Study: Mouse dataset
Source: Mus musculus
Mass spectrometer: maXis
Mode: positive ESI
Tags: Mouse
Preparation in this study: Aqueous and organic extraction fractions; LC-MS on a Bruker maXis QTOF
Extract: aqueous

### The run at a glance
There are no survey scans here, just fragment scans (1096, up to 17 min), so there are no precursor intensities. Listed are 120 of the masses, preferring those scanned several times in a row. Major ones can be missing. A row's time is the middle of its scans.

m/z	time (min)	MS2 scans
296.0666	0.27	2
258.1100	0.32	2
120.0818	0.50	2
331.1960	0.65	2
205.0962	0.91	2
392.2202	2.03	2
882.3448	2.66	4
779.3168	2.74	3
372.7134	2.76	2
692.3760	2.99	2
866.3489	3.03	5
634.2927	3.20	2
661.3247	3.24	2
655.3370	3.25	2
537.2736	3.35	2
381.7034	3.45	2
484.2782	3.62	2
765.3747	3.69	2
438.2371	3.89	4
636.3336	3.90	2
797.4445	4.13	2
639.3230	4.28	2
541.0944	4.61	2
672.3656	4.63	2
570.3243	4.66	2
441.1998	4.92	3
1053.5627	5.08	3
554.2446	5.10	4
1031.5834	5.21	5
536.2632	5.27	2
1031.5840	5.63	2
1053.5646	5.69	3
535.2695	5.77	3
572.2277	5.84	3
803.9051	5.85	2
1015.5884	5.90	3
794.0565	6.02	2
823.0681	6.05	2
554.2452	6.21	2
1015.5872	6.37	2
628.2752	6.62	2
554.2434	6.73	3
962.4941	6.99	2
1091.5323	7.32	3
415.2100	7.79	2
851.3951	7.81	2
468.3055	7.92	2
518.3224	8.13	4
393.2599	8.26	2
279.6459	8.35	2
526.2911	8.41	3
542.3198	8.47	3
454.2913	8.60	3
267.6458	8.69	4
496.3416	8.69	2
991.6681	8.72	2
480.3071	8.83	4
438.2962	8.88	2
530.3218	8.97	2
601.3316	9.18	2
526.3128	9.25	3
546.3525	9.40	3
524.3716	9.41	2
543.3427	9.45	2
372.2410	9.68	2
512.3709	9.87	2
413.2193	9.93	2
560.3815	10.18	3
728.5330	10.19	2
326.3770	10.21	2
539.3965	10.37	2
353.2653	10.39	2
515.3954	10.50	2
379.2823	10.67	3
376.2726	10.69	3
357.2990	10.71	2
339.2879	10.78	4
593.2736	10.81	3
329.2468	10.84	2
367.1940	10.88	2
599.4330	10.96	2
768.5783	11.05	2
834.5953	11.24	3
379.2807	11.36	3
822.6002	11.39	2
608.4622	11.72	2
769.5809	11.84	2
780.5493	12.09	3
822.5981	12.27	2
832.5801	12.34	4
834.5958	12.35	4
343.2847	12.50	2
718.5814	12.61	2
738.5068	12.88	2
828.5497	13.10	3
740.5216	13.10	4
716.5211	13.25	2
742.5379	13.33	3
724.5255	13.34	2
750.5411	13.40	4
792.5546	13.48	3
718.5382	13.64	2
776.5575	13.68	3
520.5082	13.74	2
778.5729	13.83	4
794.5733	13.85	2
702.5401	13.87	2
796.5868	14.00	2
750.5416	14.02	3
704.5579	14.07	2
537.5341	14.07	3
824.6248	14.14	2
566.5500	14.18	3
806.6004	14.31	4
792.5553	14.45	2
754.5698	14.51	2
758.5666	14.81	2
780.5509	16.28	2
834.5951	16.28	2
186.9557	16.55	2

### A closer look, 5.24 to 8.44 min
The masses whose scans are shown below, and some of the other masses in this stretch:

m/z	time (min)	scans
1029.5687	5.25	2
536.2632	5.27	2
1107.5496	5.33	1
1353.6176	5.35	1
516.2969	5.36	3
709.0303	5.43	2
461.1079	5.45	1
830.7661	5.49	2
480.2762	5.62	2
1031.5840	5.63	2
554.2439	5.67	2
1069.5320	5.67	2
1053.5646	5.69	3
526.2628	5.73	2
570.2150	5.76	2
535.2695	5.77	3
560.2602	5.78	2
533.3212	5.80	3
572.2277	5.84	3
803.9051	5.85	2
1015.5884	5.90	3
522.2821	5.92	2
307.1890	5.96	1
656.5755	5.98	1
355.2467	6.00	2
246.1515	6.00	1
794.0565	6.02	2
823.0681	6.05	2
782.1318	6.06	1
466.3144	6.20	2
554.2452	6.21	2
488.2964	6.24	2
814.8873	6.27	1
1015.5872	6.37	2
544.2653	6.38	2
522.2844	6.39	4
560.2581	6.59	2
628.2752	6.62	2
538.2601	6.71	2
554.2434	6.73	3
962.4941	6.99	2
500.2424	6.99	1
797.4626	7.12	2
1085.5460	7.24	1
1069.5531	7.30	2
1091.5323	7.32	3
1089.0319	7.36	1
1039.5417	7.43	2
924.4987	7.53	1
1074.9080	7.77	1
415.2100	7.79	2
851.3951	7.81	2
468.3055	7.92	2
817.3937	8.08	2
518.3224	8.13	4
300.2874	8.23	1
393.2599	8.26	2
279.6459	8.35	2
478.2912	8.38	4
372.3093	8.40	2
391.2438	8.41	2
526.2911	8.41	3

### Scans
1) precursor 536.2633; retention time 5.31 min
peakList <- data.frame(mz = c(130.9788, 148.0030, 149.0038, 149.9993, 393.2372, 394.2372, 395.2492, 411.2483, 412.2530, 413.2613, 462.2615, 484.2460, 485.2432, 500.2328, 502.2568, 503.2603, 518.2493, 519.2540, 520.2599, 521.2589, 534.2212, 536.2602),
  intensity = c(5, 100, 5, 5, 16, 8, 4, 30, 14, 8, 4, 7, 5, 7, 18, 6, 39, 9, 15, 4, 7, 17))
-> Tentatively CC(CCC(=O)NCCS(=O)(=O)O)C1CCC2C3C(O)CC4CC(O)CCC4(C)C3CC(=O)C12C or a related isomer (C26H43NO7S, [M+Na]+).
Assigned peaks: 536.2602 = precursor | 518.2493 = C26H41NNaO6S+ loss of H2O | 462.2615 = C24H41NNaO4S+ loss of C2H2O3 | 411.2483 = C24H36NaO4+ loss of C2H7NO3S | 130.9788 = C4H3O3S+

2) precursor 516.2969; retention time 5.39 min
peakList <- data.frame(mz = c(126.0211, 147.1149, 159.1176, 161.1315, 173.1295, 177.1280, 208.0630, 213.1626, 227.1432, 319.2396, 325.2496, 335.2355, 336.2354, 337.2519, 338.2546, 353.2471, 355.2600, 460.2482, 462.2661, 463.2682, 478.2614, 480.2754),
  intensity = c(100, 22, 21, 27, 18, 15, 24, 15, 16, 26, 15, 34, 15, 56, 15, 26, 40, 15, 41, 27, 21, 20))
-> Ion C26H46NO7S+, likely [M+H]+ of C26H45NO7S; structure open. Class: Steroids and steroid derivatives.
Assigned peaks: 480.2754 = C26H42NO5S+ loss of 2 H2O | 463.2682 = C23H43O7S+ loss of C3H3N | 462.2661 = C26H40NO4S+ loss of 3 H2O | 355.2600 = C24H35O2+ | 337.2519 = C24H33O+ | 335.2355 = C24H31O+ | 325.2496 = C23H33O+ | 319.2396 = C24H31+ | 227.1432 = C16H19O+ | 213.1626 = C16H21+ | 208.0630 = C7H14NO4S+ | 161.1315 = C12H17+ | 126.0211 = C2H8NO3S+

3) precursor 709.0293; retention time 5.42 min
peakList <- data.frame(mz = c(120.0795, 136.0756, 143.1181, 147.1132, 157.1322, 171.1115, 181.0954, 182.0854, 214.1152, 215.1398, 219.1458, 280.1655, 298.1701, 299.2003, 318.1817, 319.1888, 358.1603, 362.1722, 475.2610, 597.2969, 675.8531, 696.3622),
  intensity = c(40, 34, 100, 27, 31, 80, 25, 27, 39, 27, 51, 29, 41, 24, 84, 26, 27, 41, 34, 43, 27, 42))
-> By mass alone: 143.1181 C7H15N2O+, 136.0756 C8H10NO+, 120.0795 C8H10N+. Formula: undetermined. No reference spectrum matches.

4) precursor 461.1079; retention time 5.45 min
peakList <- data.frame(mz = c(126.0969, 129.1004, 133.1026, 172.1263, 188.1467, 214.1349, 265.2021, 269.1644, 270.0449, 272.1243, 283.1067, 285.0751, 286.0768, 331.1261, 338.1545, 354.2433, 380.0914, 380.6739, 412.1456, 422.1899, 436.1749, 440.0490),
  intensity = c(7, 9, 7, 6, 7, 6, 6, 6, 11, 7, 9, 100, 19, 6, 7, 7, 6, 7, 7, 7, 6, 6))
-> Ion formula C22H21O11+; adduct and structure open.
Assigned peaks: 285.0751 = C16H13O5+ loss of C6H8O6

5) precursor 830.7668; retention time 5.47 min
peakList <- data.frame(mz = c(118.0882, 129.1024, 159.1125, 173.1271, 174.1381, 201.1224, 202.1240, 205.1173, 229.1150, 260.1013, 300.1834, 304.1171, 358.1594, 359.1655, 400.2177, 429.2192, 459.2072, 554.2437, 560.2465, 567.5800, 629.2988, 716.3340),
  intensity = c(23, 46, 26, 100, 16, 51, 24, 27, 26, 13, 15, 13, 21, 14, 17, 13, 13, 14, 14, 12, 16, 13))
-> By mass alone: 129.1024 C6H13N2O+. Formula: undetermined. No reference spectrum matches.

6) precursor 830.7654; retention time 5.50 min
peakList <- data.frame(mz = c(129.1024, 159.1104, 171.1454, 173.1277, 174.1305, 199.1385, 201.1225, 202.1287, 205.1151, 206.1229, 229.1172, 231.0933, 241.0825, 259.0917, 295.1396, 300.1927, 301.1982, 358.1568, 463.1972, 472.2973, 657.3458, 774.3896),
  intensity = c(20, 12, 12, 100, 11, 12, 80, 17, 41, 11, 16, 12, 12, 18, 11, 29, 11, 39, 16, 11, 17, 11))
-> By mass alone: 129.1024 C6H13N2O+. Formula: undetermined. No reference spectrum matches.

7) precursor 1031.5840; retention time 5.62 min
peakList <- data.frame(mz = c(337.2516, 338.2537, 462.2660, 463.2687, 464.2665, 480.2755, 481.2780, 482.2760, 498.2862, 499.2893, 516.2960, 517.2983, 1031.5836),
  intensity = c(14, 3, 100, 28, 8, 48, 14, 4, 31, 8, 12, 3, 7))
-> Ion formula C52H91N2O14S2+; adduct and structure open.
Assigned peaks: 1031.5836 = precursor | 464.2665 = C22H42NO7S+

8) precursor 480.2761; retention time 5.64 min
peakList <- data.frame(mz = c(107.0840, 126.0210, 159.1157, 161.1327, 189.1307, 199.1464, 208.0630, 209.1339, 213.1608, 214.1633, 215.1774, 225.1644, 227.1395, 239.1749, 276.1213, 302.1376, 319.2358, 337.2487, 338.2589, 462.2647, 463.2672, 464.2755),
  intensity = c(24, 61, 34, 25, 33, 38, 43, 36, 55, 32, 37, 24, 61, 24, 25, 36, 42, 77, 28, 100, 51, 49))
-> Ion formula C26H42NO5S+; adduct and structure open.
Assigned peaks: 462.2647 = C26H40NO4S+ loss of H2O | 338.2589 = C24H34O+• | 337.2487 = C24H33O+ | 302.1376 = C17H20NO4+ | 276.1213 = C15H18NO4+ | 215.1774 = C16H23+ | 209.1339 = C13H21S+ | 208.0630 = C7H14NO4S+ | 199.1464 = C15H19+ | 189.1307 = C10H21OS+ | 161.1327 = C12H17+ | 159.1157 = C12H15+ | 126.0210 = C2H8NO3S+ | 107.0840 = C8H11+

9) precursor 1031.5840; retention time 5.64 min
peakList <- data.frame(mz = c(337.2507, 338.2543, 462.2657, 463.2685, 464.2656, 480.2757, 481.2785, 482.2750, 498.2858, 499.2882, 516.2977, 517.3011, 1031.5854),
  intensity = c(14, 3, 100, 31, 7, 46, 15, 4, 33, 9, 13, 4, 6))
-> Ion formula C52H91N2O14S2+; adduct and structure open.

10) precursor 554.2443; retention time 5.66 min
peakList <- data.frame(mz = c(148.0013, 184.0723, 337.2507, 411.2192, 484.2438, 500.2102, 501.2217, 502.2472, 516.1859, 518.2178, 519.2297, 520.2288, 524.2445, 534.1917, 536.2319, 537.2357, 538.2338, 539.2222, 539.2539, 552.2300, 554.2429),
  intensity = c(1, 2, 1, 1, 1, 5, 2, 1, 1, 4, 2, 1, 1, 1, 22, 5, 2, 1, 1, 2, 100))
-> Losses from the precursor: H2O to 536.2319, 3 H2O to 500.2102. Candidate ion formulas, none certain: C27H35F3N3O6+ 0.11. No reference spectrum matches.

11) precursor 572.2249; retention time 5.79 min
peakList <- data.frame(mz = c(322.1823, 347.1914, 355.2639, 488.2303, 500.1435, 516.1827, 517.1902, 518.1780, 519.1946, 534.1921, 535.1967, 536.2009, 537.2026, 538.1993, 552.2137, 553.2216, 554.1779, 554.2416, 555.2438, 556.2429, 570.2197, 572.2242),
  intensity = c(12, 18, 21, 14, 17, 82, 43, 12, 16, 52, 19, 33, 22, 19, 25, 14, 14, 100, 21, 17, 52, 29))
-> Losses from the precursor: 2 H2O to 536.2009. Formula: undetermined. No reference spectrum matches.

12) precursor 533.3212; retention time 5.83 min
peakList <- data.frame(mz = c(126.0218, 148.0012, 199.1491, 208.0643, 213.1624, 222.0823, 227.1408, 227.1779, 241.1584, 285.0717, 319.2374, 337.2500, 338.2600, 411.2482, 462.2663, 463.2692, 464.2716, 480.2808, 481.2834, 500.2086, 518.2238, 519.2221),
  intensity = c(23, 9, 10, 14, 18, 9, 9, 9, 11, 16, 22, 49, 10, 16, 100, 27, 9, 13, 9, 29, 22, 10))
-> Formula C26H45NO7S, ion [M+NH4]+. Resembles Taurocholic acid (CC(CCC(O)=NCCS(=O)(=O)O)C1CCC2C3C(O)CC4CC(O)CCC4(C)C3CC(O)C12C) but not peak for peak; possibly an isomer.
Assigned peaks: 462.2663 = C26H40NO4S+ | 319.2374 = C19H31N2O2+ | 241.1584 = C17H21O+ | 227.1779 = C17H23+ | 227.1408 = C16H19O+ | 213.1624 = C16H21+ | 208.0643 = C10H12N2OS+• | 126.0218 = C2H8NO3S+

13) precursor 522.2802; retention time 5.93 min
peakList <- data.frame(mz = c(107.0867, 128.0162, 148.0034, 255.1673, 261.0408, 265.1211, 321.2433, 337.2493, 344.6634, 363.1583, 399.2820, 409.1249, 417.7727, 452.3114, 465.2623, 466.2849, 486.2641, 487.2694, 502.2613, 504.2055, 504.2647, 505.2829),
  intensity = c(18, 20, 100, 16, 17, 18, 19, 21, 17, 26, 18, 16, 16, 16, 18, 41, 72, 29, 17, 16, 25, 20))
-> Ion formula probably C26H45NNaO6S+. This scan alone may not settle the call.
Assigned peaks: 505.2829 = C26H44NNaO5S+• | 363.1583 = C18H28NaO4S+ loss of C8H17NO2 | 321.2433 = C17H37O3S+ | 148.0034 = C2H7NNaO3S+ | 128.0162 = C5H6NOS+

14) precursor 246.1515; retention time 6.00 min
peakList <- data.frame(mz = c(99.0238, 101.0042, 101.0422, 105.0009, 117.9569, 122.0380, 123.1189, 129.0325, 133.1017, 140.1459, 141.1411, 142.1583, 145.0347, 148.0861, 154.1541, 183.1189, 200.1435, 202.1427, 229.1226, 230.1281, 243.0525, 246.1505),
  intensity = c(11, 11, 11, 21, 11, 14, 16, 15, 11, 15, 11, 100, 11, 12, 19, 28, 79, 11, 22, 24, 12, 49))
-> Ion formula probably C12H24NO2S+.

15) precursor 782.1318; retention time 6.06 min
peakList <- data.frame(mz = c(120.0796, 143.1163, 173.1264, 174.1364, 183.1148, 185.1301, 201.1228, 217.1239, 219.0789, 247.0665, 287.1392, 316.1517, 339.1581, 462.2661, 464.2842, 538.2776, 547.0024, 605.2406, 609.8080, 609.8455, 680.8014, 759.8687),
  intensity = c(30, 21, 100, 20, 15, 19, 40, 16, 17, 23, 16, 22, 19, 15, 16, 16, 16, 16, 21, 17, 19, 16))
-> By mass alone: 120.0796 C8H10N+. Formula: undetermined. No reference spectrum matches.

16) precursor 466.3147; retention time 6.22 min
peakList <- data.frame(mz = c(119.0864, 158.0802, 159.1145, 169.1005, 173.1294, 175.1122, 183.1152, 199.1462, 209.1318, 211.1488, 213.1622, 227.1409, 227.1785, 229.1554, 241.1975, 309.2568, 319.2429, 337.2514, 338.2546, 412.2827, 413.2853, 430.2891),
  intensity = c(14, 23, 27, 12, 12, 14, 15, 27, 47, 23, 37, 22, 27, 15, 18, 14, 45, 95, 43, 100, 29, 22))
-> [M+H]+ of C26H43NO6. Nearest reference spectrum glycocholic acid, CC(CCC(=O)NCC(=O)O)C1CCC2C3C(O)CC4CC(O)CCC4(C)C3CC(O)C12C; the fit is partial, so an isomer is as likely. The isomer glycohyocholic acid (CC(CCC(=O)NCC(=O)O)C1CCC2C3C(O)C(O)C4CC(O)CCC4(C)C3CCC12C) fits about as well.
Assigned peaks: 412.2827 = C26H38NO3+ loss of 3 H2O | 337.2514 = C24H33O+ | 227.1785 = C17H23+ | 227.1409 = C16H19O+ | 213.1622 = C16H21+ | 209.1318 = C16H17+ | 199.1462 = C15H19+ | 183.1152 = C14H15+ | 169.1005 = C13H13+ | 158.0802 = C7H12NO3+

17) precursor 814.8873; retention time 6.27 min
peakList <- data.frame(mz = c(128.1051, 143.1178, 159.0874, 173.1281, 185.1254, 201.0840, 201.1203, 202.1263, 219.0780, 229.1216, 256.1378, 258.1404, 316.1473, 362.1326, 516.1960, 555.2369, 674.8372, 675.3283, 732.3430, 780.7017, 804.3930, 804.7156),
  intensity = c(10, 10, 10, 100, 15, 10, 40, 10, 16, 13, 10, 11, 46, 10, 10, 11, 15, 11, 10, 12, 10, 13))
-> By mass alone: 143.1178 C7H15N2O+. Formula: undetermined. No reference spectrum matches.

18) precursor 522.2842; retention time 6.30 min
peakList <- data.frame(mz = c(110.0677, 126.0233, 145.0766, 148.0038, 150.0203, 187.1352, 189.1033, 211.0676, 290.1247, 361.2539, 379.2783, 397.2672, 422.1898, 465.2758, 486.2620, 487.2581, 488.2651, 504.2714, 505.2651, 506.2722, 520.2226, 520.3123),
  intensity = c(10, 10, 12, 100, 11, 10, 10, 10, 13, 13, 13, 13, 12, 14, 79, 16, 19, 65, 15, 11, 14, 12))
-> Ion formula C26H45NNaO6S+; adduct and structure open. Class: Steroids and steroid derivatives.
Assigned peaks: 504.2714 = C26H43NNaO5S+ loss of H2O | 397.2672 = C24H38NaO3+ loss of C2H7NO3S | 379.2783 = C21H40NaO4+ loss of C5H5NO2S | 187.1352 = C13H17N+• | 150.0203 = C4H8NO3S+ | 148.0038 = C2H7NNaO3S+
Candidates for C26H45NO6S [M+Na]+, with the chance of each: Taurodeoxycholic acid, CC(CCC(=O)NCCS(=O)(=O)O)C1CCC2C3CCC4CC(O)CCC4(C)C3CC(O)C12C (11%) | none of these (89%)

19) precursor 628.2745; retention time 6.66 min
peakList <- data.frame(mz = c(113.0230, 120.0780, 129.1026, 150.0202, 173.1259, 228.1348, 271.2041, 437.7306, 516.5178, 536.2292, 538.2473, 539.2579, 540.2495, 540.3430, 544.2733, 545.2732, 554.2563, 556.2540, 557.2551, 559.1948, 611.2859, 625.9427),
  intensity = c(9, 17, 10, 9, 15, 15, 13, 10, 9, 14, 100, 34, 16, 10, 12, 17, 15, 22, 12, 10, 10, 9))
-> By mass alone: 129.1026 C6H13N2O+, 113.0230 C5H5O3+. Formula: undetermined. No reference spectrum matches.

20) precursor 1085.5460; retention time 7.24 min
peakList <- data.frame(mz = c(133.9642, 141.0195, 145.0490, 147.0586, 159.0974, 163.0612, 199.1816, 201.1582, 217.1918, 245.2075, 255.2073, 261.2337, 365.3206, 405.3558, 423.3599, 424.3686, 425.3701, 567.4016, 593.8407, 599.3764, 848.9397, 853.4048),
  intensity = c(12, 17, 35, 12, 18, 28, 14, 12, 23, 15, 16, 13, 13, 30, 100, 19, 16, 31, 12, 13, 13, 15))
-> Ion formula C54H85O22+; adduct and structure open. Some main peaks are unassigned, so the spectrum may be mixed.

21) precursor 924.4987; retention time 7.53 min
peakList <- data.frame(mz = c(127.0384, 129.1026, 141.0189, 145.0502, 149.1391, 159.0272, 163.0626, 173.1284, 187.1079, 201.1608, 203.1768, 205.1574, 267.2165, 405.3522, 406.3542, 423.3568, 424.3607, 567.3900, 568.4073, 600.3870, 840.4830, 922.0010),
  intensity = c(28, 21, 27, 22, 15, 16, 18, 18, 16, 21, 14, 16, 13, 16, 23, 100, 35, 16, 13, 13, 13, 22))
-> By mass alone: 149.1391 C5H17N4O+, 129.1026 C6H13N2O+. Formula: undetermined. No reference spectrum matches.

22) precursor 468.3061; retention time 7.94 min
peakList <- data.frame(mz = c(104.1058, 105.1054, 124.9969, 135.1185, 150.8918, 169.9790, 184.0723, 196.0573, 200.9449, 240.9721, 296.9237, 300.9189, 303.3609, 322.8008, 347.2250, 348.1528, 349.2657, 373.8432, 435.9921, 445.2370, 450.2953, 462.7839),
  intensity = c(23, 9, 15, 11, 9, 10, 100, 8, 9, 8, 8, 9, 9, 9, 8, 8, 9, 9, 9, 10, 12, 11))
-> lysophosphatidylcholine; LPC 14:0; C22H46NO7P; [M+H]+.
Assigned peaks: 450.2953 = C22H45NO6P+ loss of H2O | 184.0723 = C5H15NO4P+ | 104.1058 = C5H14NO+

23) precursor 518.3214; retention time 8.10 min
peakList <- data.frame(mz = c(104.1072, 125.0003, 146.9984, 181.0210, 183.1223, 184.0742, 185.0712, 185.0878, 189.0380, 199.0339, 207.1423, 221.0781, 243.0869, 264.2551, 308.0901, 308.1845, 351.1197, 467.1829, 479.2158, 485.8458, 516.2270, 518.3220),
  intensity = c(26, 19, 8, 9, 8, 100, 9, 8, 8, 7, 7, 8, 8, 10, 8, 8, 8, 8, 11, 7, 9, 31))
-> Fragments are those of a lysophosphatidylcholine. Mass fits LPC 18:3, C26H48NO7P, as [M+H]+.
Assigned peaks: 518.3220 = precursor | 308.1845 = C17H26NO4+ | 125.0003 = C2H6O4P+ | 104.1072 = C5H14NO+

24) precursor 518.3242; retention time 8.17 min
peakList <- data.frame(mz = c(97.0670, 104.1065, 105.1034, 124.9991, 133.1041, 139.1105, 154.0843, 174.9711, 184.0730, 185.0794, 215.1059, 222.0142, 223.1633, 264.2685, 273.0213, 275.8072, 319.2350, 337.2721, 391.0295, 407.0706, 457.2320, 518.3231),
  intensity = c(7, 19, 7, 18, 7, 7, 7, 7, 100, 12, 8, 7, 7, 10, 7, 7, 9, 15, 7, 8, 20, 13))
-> [M+H]+ of LPC 18:3, C26H48NO7P (rule-based lipid annotation).
Assigned peaks: 518.3231 = precursor | 337.2721 = C21H37O3+ loss of C5H12NO4P | 264.2685 = C18H34N+ | 222.0142 = C6H9NO6P+ | 215.1059 = C14H15O2+ | 185.0794 = C9H13O4+ | 184.0730 = C5H15NO4P+ | 139.1105 = C9H15O+ | 124.9991 = C2H6O4P+ | 104.1065 = C5H14NO+

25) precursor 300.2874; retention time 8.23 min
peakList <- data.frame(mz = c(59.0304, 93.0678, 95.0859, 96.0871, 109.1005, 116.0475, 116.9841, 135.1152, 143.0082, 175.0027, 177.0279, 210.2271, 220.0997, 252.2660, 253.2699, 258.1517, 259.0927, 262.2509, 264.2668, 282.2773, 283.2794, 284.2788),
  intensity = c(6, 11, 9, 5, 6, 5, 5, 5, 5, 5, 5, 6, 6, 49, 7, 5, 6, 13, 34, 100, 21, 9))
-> Ion formula C18H38NO2+; adduct and structure open.
Assigned peaks: 282.2773 = C18H36NO+ loss of H2O | 264.2668 = C18H34N+ loss of 2 H2O | 252.2660 = C17H34N+ loss of CH4O2 | 135.1152 = C10H15+ | 109.1005 = C8H13+ | 95.0859 = C7H11+

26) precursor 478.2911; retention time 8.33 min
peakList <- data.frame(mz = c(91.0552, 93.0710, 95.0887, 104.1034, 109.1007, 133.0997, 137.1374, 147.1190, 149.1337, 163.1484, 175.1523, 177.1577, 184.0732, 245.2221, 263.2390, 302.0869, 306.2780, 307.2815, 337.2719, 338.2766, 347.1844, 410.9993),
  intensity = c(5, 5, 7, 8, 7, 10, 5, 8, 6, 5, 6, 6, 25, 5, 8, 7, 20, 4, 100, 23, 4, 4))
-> Ion formula C23H45NO7P+; adduct and structure open. Class: Glycerophospholipids.
Assigned peaks: 337.2719 = C21H37O3+ loss of C2H8NO4P | 306.2780 = C20H36NO+ loss of C3H9O6P | 184.0732 = C5H15NO4P+ | 163.1484 = C12H19+ | 133.0997 = C10H13+ | 109.1007 = C8H13+

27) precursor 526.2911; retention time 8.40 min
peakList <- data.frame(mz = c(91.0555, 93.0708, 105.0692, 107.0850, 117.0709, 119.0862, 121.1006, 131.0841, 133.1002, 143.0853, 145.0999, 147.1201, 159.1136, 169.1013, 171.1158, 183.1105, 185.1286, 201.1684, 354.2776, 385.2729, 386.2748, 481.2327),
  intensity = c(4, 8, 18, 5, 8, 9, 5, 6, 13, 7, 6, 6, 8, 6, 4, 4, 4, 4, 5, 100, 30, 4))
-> lysophosphatidylethanolamine; LPE 22:6; C27H44NO7P; [M+H]+. The chain is known only by its carbons and double bonds.
Assigned peaks: 481.2327 = C25H38O7P+ loss of C2H7N | 385.2729 = C25H37O3+ loss of C2H8NO4P | 354.2776 = C24H36NO+ loss of C3H9O6P | 169.1013 = C13H13+ | 145.0999 = C11H13+ | 143.0853 = C11H11+ | 133.1002 = C10H13+ | 131.0841 = C10H11+ | 121.1006 = C9H13+ | 107.0850 = C8H11+ | 105.0692 = C8H9+

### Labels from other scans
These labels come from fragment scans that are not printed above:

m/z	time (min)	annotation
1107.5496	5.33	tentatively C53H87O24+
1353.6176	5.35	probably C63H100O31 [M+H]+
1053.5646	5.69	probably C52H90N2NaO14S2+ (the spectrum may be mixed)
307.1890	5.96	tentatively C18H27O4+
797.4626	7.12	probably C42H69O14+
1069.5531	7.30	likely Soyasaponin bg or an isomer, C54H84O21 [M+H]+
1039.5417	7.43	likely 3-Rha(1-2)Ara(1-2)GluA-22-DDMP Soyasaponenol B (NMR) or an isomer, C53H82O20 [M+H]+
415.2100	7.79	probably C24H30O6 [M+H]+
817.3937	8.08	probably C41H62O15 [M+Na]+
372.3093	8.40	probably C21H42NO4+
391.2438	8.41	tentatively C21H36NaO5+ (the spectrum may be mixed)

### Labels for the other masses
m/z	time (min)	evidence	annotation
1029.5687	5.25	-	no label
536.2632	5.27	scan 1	tentatively CC(CCC(=O)NCCS(=O)(=O)O)C1CCC2C3C(O)CC4CC(O)CCC4(C)C3CC(=O)C12C or an isomer, C26H43NO7S [M+Na]+
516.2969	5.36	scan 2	probably C26H45NO7S [M+H]+
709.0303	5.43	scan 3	no label
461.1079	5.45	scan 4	C22H21O11+
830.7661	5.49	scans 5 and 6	no label
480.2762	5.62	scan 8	C26H42NO5S+
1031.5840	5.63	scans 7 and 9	C52H91N2O14S2+
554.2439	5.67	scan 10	no label
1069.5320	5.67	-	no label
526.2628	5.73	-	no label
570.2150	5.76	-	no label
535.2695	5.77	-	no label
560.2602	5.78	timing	probably [M+2Na-H]+ of the molecule that gives 533.3212 (tentatively Taurocholic acid or an isomer)
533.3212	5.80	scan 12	tentatively Taurocholic acid or an isomer, C26H45NO7S [M+NH4]+
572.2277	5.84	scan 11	no label
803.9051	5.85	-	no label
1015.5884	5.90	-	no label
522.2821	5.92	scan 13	tentatively C26H45NNaO6S+
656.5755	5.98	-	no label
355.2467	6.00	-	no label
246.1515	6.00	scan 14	tentatively C12H24NO2S+
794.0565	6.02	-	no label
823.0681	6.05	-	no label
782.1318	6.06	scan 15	no label
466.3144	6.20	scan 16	tentatively glycocholic acid or an isomer, C26H43NO6 [M+H]+
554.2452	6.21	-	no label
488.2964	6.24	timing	probably [M+Na]+ of the molecule that gives 466.3144 (tentatively glycocholic acid or an isomer)
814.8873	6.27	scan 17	no label
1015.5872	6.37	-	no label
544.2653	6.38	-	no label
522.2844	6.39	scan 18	C26H45NNaO6S+
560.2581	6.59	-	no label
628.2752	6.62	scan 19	no label
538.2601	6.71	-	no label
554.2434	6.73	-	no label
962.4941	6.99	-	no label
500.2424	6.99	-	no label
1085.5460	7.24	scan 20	probably C54H85O22+ (the spectrum may be mixed)
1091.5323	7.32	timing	probably [M+Na]+ of the molecule that gives 1069.5531 (likely Soyasaponin bg or an isomer)
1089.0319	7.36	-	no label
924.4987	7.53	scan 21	no label
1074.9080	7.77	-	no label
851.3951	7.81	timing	probably [2M+Na]+ of the molecule that gives 415.2100 (C24H30O6)
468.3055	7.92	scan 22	LPC 14:0, C22H46NO7P [M+H]+
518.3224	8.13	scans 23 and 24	LPC 18:3, C26H48NO7P [M+H]+
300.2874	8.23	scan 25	C18H38NO2+
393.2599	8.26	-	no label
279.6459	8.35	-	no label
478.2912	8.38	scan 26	C23H45NO7P+
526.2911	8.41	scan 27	LPE 22:6, C27H44NO7P [M+H]+

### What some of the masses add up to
- At 5.80 min, 2 masses probably come from one molecule, tentatively Taurocholic acid or an isomer (C26H45NO7S): 533.3212 [M+NH4]+ and 560.2602 [M+2Na-H]+.
- At 6.20 min, 2 masses probably come from one molecule, tentatively glycocholic acid or an isomer (C26H43NO6): 466.3144 [M+H]+ and 488.2964 [M+Na]+.
- At 7.30 min, 2 masses probably come from one molecule, likely Soyasaponin bg or an isomer (C54H84O21): 1069.5531 [M+H]+ and 1091.5323 [M+Na]+.
- At 7.79 min, 2 masses probably come from one molecule, C24H30O6: 415.2100 [M+H]+ and 851.3951 [2M+Na]+.